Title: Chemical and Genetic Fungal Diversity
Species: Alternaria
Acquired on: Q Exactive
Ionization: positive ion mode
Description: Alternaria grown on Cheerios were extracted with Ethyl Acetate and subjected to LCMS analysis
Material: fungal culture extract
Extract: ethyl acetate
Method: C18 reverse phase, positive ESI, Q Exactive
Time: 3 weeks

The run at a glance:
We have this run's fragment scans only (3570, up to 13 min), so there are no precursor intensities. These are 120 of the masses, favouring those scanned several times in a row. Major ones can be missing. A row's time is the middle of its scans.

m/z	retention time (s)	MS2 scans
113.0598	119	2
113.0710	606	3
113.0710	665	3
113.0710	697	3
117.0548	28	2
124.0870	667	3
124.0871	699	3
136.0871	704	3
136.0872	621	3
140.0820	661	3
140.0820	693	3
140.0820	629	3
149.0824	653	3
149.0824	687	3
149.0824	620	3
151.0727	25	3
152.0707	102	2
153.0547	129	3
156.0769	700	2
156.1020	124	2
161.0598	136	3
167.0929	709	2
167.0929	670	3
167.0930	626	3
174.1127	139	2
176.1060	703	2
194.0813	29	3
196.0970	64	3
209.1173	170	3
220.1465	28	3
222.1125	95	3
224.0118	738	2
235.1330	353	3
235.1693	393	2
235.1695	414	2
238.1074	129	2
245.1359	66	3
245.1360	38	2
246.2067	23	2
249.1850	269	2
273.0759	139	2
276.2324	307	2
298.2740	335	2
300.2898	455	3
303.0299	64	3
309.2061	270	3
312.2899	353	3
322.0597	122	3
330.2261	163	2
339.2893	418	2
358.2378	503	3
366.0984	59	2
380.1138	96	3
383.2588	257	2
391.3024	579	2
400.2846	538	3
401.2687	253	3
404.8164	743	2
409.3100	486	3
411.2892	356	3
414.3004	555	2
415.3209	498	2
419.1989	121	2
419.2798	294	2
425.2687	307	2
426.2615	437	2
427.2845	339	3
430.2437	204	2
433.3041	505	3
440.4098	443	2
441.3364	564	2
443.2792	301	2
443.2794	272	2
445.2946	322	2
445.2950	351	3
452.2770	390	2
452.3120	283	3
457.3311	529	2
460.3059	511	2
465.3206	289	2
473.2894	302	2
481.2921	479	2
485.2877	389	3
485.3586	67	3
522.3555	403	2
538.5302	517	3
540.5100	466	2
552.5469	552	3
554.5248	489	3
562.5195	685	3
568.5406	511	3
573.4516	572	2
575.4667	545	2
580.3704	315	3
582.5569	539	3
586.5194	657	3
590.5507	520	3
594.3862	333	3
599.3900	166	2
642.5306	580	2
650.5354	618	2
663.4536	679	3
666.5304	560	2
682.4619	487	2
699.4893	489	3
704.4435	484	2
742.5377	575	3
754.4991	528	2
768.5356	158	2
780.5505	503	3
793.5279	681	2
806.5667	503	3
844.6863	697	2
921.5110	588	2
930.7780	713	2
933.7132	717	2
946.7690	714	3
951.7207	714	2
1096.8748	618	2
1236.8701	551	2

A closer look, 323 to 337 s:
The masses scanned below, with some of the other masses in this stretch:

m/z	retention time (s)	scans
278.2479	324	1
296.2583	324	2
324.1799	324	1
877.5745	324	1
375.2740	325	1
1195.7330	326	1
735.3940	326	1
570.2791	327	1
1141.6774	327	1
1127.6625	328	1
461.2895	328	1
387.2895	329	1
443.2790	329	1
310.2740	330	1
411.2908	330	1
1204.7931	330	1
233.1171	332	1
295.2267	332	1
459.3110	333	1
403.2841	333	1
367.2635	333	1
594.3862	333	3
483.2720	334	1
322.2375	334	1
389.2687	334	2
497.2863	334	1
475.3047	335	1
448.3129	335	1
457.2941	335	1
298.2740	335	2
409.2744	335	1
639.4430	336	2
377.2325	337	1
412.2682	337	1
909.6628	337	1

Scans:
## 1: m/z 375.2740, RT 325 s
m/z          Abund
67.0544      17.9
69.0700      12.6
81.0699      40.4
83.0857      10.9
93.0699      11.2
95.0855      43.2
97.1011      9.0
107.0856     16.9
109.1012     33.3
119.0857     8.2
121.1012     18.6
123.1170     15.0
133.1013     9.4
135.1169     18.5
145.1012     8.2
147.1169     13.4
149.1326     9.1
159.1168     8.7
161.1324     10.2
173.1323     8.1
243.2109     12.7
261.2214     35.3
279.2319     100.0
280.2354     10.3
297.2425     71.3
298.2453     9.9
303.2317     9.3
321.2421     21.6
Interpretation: C20H39O6+; most likely C20H38O6 as [M+H]+. No structure assigned. Estimated probability 0.99. Class: Fatty Acyls.
Annotated peaks:
- 67.0544 C5H7+
- 69.0700 C5H9+
- 81.0699 C6H9+
- 83.0857 C6H11+
- 93.0699 C7H9+
- 95.0855 C7H11+
- 97.1011 C7H13+
- 107.0856 C8H11+
- 109.1012 C8H13+
- 119.0857 C9H11+
- 123.1170 C9H15+
- 133.1013 C10H13+
- 135.1169 C10H15+
- 145.1012 C11H13+
- 147.1169 C11H15+
- 149.1326 C11H17+
- 159.1168 C12H15+
- 161.1324 C12H17+
- 173.1323 C13H17+
- 243.2109 C18H27+
- 261.2214 C18H29O+
- 279.2319 C18H31O2+
- 297.2425 C18H33O3+
- 303.2317 C20H31O2+
- 321.2421 C20H33O3+

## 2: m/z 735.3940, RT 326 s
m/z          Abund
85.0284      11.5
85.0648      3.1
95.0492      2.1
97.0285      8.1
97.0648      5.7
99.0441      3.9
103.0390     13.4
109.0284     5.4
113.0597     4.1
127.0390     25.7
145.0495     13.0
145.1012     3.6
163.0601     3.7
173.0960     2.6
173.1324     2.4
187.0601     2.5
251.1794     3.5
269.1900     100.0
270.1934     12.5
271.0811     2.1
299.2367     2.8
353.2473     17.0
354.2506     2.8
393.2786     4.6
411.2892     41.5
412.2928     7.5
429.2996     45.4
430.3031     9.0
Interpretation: C39H59O13+; most likely C39H58O13 as [M+H]+. No structure assigned. Estimated probability 0.87.
Annotated peaks:
- 85.0284 C4H5O2+
- 97.0285 C5H5O2+
- 97.0648 C6H9O+
- 103.0390 C4H7O3+
- 109.0284 C6H5O2+
- 113.0597 C6H9O2+
- 127.0390 C6H7O3+
- 145.0495 C6H9O4+
- 269.1900 C19H25O+
- 353.2473 C24H33O2+
- 393.2786 C27H37O2+
- 411.2892 C27H39O3+
- 429.2996 C27H41O4+

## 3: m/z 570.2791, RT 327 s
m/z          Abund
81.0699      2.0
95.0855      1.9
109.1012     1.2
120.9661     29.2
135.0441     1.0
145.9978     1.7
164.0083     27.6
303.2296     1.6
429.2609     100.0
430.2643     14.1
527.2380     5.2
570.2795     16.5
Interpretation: [M+Na]+ of C26H46NO9P, probably AKML D, CC1CCCC=CCCCCCCCCC(O)C(O)C2OC2C(OP(=O)(O)OCCN)CC=CC(=O)O1. Estimated probability 0.73.
Ranked candidates for C26H46NO9P [M+Na]+:
- 73% AKML D, CC1CCCC=CCCCCCCCCC(O)C(O)C2OC2C(OP(=O)(O)OCCN)CC=CC(=O)O1
- 27% something else
Annotated peaks:
- 164.0083 C2H8NNaO4P+
- 429.2609 C24H38NaO5+
- 527.2380 C24H41NaO9P+
- 570.2795 precursor

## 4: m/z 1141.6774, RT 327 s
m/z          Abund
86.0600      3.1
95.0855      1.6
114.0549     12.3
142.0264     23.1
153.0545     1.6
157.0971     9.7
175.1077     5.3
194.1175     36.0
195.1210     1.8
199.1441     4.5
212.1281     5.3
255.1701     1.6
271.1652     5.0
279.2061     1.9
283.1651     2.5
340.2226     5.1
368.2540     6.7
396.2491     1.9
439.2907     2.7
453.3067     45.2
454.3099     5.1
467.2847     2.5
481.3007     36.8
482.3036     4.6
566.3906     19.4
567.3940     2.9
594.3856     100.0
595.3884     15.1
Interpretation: Small ions: 157.0971 C7H13N2O2+, 114.0549 C5H8NO2+. No confident formula. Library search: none.

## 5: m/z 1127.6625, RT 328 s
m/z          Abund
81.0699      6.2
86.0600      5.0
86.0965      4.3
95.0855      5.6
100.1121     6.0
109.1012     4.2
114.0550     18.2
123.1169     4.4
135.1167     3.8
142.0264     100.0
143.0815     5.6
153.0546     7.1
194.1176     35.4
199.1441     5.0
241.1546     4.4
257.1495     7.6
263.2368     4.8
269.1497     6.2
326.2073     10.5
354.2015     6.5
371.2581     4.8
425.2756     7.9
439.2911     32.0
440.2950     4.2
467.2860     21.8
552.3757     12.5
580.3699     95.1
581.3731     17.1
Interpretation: Small ions: 153.0546 C8H9O3+, 143.0815 C6H11N2O2+, 114.0550 C5H8NO2+, 100.1121 C6H14N+, 95.0855 C7H11+, 81.0699 C6H9+. No confident formula. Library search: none.

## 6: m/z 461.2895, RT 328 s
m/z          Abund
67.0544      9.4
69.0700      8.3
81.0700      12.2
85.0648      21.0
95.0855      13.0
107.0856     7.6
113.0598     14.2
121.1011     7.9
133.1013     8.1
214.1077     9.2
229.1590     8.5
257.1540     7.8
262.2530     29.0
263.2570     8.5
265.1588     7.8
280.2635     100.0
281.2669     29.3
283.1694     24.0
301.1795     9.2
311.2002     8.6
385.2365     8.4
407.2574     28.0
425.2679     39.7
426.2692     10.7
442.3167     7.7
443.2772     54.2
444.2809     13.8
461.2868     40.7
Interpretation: C27H41O6+; most likely C27H40O6 as [M+H]+. No structure assigned.

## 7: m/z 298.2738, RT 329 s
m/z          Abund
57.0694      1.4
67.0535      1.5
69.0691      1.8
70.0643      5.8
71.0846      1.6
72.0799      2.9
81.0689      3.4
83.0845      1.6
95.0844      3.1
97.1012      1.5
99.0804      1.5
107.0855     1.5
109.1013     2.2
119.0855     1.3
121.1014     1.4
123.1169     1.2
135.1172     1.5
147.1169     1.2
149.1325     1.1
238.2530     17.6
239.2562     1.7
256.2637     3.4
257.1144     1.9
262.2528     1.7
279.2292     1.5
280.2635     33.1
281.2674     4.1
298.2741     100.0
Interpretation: Composition C18H36NO2+; not identified further. Estimated probability 0.99.
Annotated peaks:
- 57.0694 C4H9+
- 67.0535 C5H7+
- 69.0691 C5H9+
- 70.0643 C4H8N+
- 71.0846 C5H11+
- 72.0799 C4H10N+
- 97.1012 C7H13+
- 99.0804 C6H11O+
- 107.0855 C8H11+
- 109.1013 C8H13+
- 135.1172 C10H15+
- 238.2530 C16H32N+
- 256.2637 C16H34NO+
- 262.2528 C18H32N+
- 280.2635 C18H34NO+
- 298.2741 precursor

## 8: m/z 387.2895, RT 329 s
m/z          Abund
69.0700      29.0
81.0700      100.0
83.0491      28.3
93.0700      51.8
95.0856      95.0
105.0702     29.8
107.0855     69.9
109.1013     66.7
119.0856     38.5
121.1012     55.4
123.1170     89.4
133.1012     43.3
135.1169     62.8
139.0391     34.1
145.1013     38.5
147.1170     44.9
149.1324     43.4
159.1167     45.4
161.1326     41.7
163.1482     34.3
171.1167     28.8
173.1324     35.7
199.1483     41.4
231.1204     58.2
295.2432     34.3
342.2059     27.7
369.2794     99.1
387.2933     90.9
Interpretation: Level 3: C25H38O3 | [M+H]+ | 9-acetyl-17-hydroxy-10,14-dimethyl-20-oxahexacyclo[11.9.0.0<2,10>.0<4,9>.0<14, 19>.0<19,21>]docosane or isomer | CC(=O)C12CCCCC1CC1C3CC4OC45CC(O)CCC5(C)C3CCC12C. (Steroids and steroid derivatives).
Annotated peaks:
- 81.0700 C6H9+
- 93.0700 C7H9+
- 95.0856 C7H11+
- 105.0702 C8H9+
- 107.0855 C8H11+
- 109.1013 C8H13+
- 119.0856 C9H11+
- 133.1012 C10H13+
- 135.1169 C10H15+
- 145.1013 C11H13+
- 147.1170 C11H15+
- 149.1324 C11H17+
- 159.1167 C12H15+
- 161.1326 C12H17+
- 171.1167 C13H15+
- 173.1324 C13H17+
- 199.1483 C15H19+
- 369.2794 C25H37O2+
- 387.2933 precursor

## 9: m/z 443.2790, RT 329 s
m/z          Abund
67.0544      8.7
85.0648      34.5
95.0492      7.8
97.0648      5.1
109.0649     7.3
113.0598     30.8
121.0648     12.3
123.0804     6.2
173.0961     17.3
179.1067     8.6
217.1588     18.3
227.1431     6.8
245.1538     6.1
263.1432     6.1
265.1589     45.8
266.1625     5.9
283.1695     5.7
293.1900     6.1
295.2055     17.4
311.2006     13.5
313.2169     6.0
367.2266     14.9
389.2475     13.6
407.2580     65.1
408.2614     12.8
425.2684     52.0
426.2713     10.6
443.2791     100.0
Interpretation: Composition C27H39O5+; not identified further. Estimated probability 1.00.
Annotated peaks:
- 67.0544 C5H7+
- 85.0648 C5H9O+
- 95.0492 C6H7O+
- 97.0648 C6H9O+
- 109.0649 C7H9O+
- 113.0598 C6H9O2+
- 121.0648 C8H9O+
- 123.0804 C8H11O+
- 173.0961 C12H13O+
- 179.1067 C11H15O2+
- 217.1588 C15H21O+
- 227.1431 C16H19O+
- 245.1538 C16H21O2+
- 265.1589 C19H21O+
- 283.1695 C19H23O2+
- 293.1900 C21H25O+
- 295.2055 C21H27O+
- 311.2006 C21H27O2+
- 313.2169 C21H29O2+
- 367.2266 C24H31O3+
- 389.2475 C27H33O2+
- 407.2580 C27H35O3+
- 425.2684 C27H37O4+
- 443.2791 precursor

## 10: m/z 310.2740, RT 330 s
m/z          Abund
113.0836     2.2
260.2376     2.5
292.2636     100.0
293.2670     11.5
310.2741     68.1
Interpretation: Composition C19H36NO2+; not identified further. Estimated probability 1.00.
Annotated peaks:
- 292.2636 C19H34NO+
- 310.2741 precursor

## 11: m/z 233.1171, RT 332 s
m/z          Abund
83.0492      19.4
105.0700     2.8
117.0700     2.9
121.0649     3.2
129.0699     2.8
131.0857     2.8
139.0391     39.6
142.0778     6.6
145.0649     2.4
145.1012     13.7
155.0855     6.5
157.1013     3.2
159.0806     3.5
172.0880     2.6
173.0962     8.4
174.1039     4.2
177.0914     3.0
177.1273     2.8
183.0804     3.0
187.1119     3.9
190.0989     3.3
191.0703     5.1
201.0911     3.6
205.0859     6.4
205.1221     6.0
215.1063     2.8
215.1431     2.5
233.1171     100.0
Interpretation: Composition C14H17O3+; not identified further. Estimated probability 1.00. Class: Pyrans.
Annotated peaks:
- 83.0492 C5H7O+
- 105.0700 C8H9+
- 117.0700 C9H9+
- 121.0649 C8H9O+
- 129.0699 C10H9+
- 131.0857 C10H11+
- 139.0391 C7H7O3+
- 142.0778 C11H10+•
- 145.0649 C10H9O+
- 145.1012 C11H13+
- 155.0855 C12H11+
- 157.1013 C12H13+
- 159.0806 C11H11O+
- 173.0962 C12H13O+
- 174.1039 C12H14O+•
- 177.0914 C11H13O2+
- 177.1273 C12H17O+
- 183.0804 C13H11O+
- 187.1119 C13H15O+
- 191.0703 C11H11O3+
- 201.0911 C13H13O2+
- 205.0859 C12H13O3+
- 205.1221 C13H17O2+
- 215.1063 C14H15O2+
- 233.1171 precursor

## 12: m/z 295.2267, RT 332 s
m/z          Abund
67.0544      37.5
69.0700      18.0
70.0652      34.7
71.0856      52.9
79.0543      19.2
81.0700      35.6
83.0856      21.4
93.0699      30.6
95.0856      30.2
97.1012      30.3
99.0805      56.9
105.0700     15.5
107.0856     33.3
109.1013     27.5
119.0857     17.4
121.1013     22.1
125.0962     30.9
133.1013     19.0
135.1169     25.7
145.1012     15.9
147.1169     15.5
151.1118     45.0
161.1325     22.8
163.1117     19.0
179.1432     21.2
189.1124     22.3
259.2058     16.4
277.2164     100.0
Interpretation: Mass differences fit H2O to 277.2164, 2 H2O to 259.2058. Small ions: 163.1117 C11H15O+, 161.1325 C12H17+, 151.1118 C10H15O+, 147.1169 C11H15+, 135.1169 C10H15+, 133.1013 C10H13+, 125.0962 C8H13O+, 119.0857 C9H11+, 109.1013 C8H13+, 107.0856 C8H11+, 105.0700 C8H9+, 99.0805 C6H11O+, 97.1012 C7H13+, 95.0856 C7H11+, 93.0699 C7H9+, 83.0856 C6H11+, 81.0700 C6H9+, 79.0543 C6H7+, 71.0856 C5H11+, 70.0652 C4H8N+, 69.0700 C5H9+, 67.0544 C5H7+. Possible markers: 70.0652 (proline immonium). No confident formula. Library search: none.

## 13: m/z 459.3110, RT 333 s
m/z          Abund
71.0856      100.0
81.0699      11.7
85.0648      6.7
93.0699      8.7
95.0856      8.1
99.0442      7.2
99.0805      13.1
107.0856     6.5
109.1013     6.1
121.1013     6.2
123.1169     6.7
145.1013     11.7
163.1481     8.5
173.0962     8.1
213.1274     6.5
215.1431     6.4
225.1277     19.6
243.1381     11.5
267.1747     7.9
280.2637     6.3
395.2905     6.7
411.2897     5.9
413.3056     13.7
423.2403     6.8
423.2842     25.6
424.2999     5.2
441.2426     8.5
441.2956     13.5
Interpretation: Composition C28H43O5+; not identified further. Estimated probability 0.99.
Annotated peaks:
- 71.0856 C5H11+
- 81.0699 C6H9+
- 85.0648 C5H9O+
- 93.0699 C7H9+
- 95.0856 C7H11+
- 99.0442 C5H7O2+
- 99.0805 C6H11O+
- 107.0856 C8H11+
- 109.1013 C8H13+
- 123.1169 C9H15+
- 145.1013 C11H13+
- 163.1481 C12H19+
- 173.0962 C12H13O+
- 213.1274 C15H17O+
- 215.1431 C15H19O+
- 225.1277 C16H17O+
- 243.1381 C16H19O2+
- 267.1747 C19H23O+
- 411.2897 C27H39O3+
- 413.3056 C27H41O3+

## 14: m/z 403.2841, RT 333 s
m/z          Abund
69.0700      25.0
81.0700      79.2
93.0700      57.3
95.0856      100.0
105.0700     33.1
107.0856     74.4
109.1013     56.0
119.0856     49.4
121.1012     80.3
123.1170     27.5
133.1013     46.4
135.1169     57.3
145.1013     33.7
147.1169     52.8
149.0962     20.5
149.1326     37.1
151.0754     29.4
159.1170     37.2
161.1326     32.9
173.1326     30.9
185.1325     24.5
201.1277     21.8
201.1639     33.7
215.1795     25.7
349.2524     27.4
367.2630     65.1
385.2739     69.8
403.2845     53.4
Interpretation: Tentative: terpestacin (C25H38O4, [M+H]+), CC1=CCC2(C)C(=O)C(O)=C(C(C)CO)C2CC=C(C)C(O)CCC(C)=CCC1, or a close isomer. The isomer CC1=CCC2(C)C(=O)C(=O)C(=C(C)CO)C2CCC(C)C(O)CCC(C)=CCC1 fits about as well. (Organic oxygen compounds > Organooxygen compounds).
Annotated peaks:
- 95.0856 C7H11+
- 105.0700 C8H9+
- 107.0856 C8H11+
- 109.1013 C8H13+
- 119.0856 C9H11+
- 133.1013 C10H13+
- 135.1169 C10H15+
- 145.1013 C11H13+
- 147.1169 C11H15+
- 149.0962 C10H13O+
- 149.1326 C11H17+
- 151.0754 C9H11O2+
- 159.1170 C12H15+
- 161.1326 C12H17+
- 173.1326 C13H17+
- 185.1325 C14H17+
- 201.1277 C14H17O+
- 201.1639 C15H21+
- 215.1795 C16H23+
- 349.2524 C25H33O+
- 367.2630 C25H35O2+
- 385.2739 C25H37O3+
- 403.2845 precursor

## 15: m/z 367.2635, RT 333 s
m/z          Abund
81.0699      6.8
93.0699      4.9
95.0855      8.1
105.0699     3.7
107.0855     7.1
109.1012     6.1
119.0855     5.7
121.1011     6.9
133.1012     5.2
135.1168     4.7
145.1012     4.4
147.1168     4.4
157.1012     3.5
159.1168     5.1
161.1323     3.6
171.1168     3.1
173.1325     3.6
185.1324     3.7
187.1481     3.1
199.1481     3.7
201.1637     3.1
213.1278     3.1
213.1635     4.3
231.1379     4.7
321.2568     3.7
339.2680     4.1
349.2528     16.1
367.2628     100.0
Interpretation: Elutes with scan 14, and the two masses fit one molecule, C25H38O4, as [M+H]+ there and [M+H-2H2O]+ here. That would make the ion C25H35O2+.
Annotated peaks:
- 81.0699 C6H9+
- 93.0699 C7H9+
- 95.0855 C7H11+
- 105.0699 C8H9+
- 107.0855 C8H11+
- 109.1012 C8H13+
- 119.0855 C9H11+
- 133.1012 C10H13+
- 135.1168 C10H15+
- 145.1012 C11H13+
- 147.1168 C11H15+
- 157.1012 C12H13+
- 159.1168 C12H15+
- 161.1323 C12H17+
- 171.1168 C13H15+
- 173.1325 C13H17+
- 185.1324 C14H17+
- 187.1481 C14H19+
- 199.1481 C15H19+
- 201.1637 C15H21+
- 213.1278 C15H17O+
- 213.1635 C16H21+
- 231.1379 C15H19O2+
- 321.2568 C24H33+
- 339.2680 C24H35O+
- 349.2528 C25H33O+
- 367.2628 precursor

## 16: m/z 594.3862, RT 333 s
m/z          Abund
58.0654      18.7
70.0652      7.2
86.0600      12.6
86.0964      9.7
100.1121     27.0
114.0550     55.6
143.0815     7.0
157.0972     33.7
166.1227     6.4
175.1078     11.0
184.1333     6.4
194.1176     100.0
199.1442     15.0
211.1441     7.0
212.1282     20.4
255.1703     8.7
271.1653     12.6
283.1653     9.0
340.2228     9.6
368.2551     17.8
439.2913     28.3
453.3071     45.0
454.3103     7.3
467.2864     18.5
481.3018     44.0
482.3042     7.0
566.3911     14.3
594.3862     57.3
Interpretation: Composition C30H52N5O7+; not identified further. Estimated probability 1.00.
Annotated peaks:
- 58.0654 C3H8N+
- 70.0652 C4H8N+
- 86.0600 C4H8NO+
- 86.0964 C5H12N+
- 100.1121 C6H14N+
- 114.0550 C5H8NO2+
- 143.0815 C6H11N2O2+
- 157.0972 C7H13N2O2+
- 166.1227 C10H16NO+
- 175.1078 C7H15N2O3+
- 184.1333 C10H18NO2+
- 194.1176 C11H16NO2+
- 199.1442 C10H19N2O2+
- 211.1441 C11H19N2O2+
- 212.1282 C11H18NO3+
- 255.1703 C13H23N2O3+
- 271.1653 C13H23N2O4+
- 283.1653 C14H23N2O4+
- 340.2228 C17H30N3O4+
- 368.2551 C19H34N3O4+
- 439.2913 C22H39N4O5+
- 453.3071 C23H41N4O5+
- 467.2864 C23H39N4O6+
- 481.3018 C24H41N4O6+
- 566.3911 C29H52N5O6+
- 594.3862 precursor

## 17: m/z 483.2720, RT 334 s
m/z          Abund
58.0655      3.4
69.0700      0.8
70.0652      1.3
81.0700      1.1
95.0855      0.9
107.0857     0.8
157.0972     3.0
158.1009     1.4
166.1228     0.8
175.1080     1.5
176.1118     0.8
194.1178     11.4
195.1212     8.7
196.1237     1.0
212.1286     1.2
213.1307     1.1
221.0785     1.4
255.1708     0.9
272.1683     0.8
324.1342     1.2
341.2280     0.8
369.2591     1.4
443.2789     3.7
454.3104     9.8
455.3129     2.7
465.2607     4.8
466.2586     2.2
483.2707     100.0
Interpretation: Mass differences fit H2O to 465.2607. Small ions: 166.1228 C10H16NO+, 157.0972 C7H13N2O2+, 107.0857 C8H11+, 95.0855 C7H11+, 81.0700 C6H9+, 70.0652 C4H8N+, 69.0700 C5H9+, 58.0655 C3H8N+. No confident formula. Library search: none.

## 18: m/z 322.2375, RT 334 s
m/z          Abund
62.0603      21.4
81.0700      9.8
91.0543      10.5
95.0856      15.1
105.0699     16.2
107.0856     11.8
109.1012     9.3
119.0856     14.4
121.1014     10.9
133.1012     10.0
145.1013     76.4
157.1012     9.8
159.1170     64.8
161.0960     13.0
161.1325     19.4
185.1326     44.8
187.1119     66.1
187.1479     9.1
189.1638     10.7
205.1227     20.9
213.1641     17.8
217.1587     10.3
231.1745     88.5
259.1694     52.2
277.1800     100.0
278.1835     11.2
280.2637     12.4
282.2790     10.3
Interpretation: Ion formula probably C19H32NO3+. Estimated probability 0.81.
Annotated peaks:
- 81.0700 C6H9+
- 91.0543 C7H7+
- 95.0856 C7H11+
- 105.0699 C8H9+
- 107.0856 C8H11+
- 109.1012 C8H13+
- 119.0856 C9H11+
- 133.1012 C10H13+
- 145.1013 C11H13+
- 157.1012 C12H13+
- 159.1170 C12H15+
- 161.0960 C11H13O+
- 161.1325 C12H17+
- 187.1479 C14H19+
- 189.1638 C14H21+
- 205.1227 C13H17O2+
- 213.1641 C16H21+
- 217.1587 C15H21O+
- 231.1745 C16H23O+
- 259.1694 C17H23O2+
- 277.1800 C17H25O3+

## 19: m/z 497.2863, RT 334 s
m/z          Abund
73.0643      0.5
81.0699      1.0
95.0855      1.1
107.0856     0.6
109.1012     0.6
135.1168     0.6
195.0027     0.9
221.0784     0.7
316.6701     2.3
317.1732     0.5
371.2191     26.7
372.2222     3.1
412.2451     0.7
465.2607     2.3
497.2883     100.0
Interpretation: C28H42NaO6+; most likely C28H42O6 as [M+Na]+. No structure assigned. Estimated probability 0.97.
Annotated peaks:
- 95.0855 C7H11+
- 371.2191 C21H32NaO4+
- 465.2607 C27H38NaO5+
- 497.2883 precursor

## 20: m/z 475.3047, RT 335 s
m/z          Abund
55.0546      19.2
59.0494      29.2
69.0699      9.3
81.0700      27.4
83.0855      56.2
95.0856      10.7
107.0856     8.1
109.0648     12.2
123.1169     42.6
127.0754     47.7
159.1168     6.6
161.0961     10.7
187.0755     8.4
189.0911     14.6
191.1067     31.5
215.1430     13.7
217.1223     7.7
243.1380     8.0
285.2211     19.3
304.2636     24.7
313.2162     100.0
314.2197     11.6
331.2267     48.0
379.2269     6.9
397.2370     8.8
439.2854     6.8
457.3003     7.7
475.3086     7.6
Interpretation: Comes out with scan 19, and together they fit one molecule, C28H42O6, as [M+Na]+ there and [M+H]+ here. So this ion is probably C28H43O6+.
Annotated peaks:
- 55.0546 C4H7+
- 59.0494 C3H7O+
- 69.0699 C5H9+
- 81.0700 C6H9+
- 83.0855 C6H11+
- 95.0856 C7H11+
- 107.0856 C8H11+
- 109.0648 C7H9O+
- 123.1169 C9H15+
- 127.0754 C7H11O2+
- 159.1168 C12H15+
- 161.0961 C11H13O+
- 187.0755 C12H11O2+
- 189.0911 C12H13O2+
- 191.1067 C12H15O2+
- 215.1430 C15H19O+
- 217.1223 C14H17O2+
- 243.1380 C16H19O2+
- 285.2211 C20H29O+
- 313.2162 C21H29O2+
- 331.2267 C21H31O3+
- 379.2269 C25H31O3+
- 397.2370 C25H33O4+
- 439.2854 C28H39O4+
- 475.3086 precursor

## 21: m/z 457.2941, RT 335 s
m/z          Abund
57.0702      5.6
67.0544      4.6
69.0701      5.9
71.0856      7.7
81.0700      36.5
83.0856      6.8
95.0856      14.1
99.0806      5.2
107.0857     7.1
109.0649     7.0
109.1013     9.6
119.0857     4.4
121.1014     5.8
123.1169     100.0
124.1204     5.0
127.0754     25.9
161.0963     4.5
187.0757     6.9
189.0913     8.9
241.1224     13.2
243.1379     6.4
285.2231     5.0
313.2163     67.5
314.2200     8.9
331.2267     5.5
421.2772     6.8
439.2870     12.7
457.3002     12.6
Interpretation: Ion formula probably C28H41O5+. Estimated probability 0.81.
Annotated peaks:
- 57.0702 C4H9+
- 67.0544 C5H7+
- 69.0701 C5H9+
- 71.0856 C5H11+
- 81.0700 C6H9+
- 83.0856 C6H11+
- 95.0856 C7H11+
- 99.0806 C6H11O+
- 107.0857 C8H11+
- 109.0649 C7H9O+
- 109.1013 C8H13+
- 119.0857 C9H11+
- 123.1169 C9H15+
- 127.0754 C7H11O2+
- 161.0963 C11H13O+
- 187.0757 C12H11O2+
- 189.0913 C12H13O2+
- 241.1224 C16H17O2+
- 243.1379 C16H19O2+
- 313.2163 C21H29O2+
- 331.2267 C21H31O3+
- 457.3002 precursor

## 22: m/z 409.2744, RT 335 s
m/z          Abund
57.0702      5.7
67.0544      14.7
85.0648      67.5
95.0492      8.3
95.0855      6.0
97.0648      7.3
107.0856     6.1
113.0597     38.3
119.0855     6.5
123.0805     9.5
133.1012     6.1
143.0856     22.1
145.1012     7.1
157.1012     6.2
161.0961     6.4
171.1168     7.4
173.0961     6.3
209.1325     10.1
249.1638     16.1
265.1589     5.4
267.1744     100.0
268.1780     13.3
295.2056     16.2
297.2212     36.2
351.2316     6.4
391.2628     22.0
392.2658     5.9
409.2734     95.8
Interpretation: Ion formula probably C27H37O3+. Estimated probability 0.55.
Annotated peaks:
- 57.0702 C4H9+
- 67.0544 C5H7+
- 85.0648 C5H9O+
- 95.0492 C6H7O+
- 95.0855 C7H11+
- 97.0648 C6H9O+
- 107.0856 C8H11+
- 113.0597 C6H9O2+
- 119.0855 C9H11+
- 123.0805 C8H11O+
- 133.1012 C10H13+
- 143.0856 C11H11+
- 145.1012 C11H13+
- 157.1012 C12H13+
- 161.0961 C11H13O+
- 171.1168 C13H15+
- 173.0961 C12H13O+
- 209.1325 C16H17+
- 249.1638 C19H21+
- 265.1589 C19H21O+
- 267.1744 C19H23O+
- 295.2056 C21H27O+
- 297.2212 C21H29O+
- 351.2316 C24H31O2+
- 391.2628 C27H35O2+
- 409.2734 precursor

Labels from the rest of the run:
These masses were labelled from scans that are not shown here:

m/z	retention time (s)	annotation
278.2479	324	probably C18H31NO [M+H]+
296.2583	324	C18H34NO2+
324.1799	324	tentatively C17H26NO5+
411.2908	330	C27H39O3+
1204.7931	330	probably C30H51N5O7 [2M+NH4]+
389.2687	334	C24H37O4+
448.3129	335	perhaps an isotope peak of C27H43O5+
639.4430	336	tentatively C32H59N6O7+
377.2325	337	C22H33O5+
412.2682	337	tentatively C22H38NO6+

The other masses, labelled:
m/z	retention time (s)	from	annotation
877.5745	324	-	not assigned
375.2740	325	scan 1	probably C20H38O6 [M+H]+
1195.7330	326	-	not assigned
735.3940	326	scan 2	probably C39H58O13 [M+H]+
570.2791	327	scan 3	likely AKML D, C26H46NO9P [M+Na]+
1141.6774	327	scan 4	not assigned
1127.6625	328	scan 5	not assigned
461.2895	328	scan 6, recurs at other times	probably C27H40O6 [M+H]+ (perhaps background, or a peak's tail)
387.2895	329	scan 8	tentatively 9-acetyl-17-hydroxy-10,14-dimethyl-20-oxahexacyclo[11.9.0.0<2,10>.0<4,9>.0<14, 19>.0<19,21>]docosane or an isomer, C25H38O3 [M+H]+
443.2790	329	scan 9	C27H39O5+
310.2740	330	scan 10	C19H36NO2+
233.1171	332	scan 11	C14H17O3+
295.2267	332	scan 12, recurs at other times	not assigned (perhaps background, or a peak's tail)
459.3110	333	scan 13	C28H43O5+
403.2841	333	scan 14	tentatively terpestacin or an isomer, C25H38O4 [M+H]+
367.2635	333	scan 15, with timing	probably [M+H-2H2O]+ of the molecule that gives 403.2841 (tentatively terpestacin or an isomer)
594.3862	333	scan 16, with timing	probably [M+H]+ of the molecule that gives 1204.7931 (C30H51N5O7)
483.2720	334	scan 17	not assigned
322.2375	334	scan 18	tentatively C19H32NO3+
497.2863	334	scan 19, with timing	probably [M+Na]+ of the molecule that gives 475.3047 (C28H42O6)
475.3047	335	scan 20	probably C28H42O6 [M+H]+
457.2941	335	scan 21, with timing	probably [M+H-H2O]+ of the molecule that gives 475.3047 (C28H42O6)
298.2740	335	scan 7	C18H36NO2+
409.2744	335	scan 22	tentatively C27H37O3+
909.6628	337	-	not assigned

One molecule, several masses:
- At 330 s, 2 masses probably come from one molecule, C30H51N5O7: 1204.7931 [2M+NH4]+ and 594.3862 [M+H]+.
- At 333 s, 2 masses probably come from one molecule, tentatively terpestacin or an isomer (C25H38O4): 403.2841 [M+H]+ and 367.2635 [M+H-2H2O]+.
- At 335 s, 3 masses probably come from one molecule, C28H42O6: 475.3047 [M+H]+, 497.2863 [M+Na]+ and 457.2941 [M+H-H2O]+.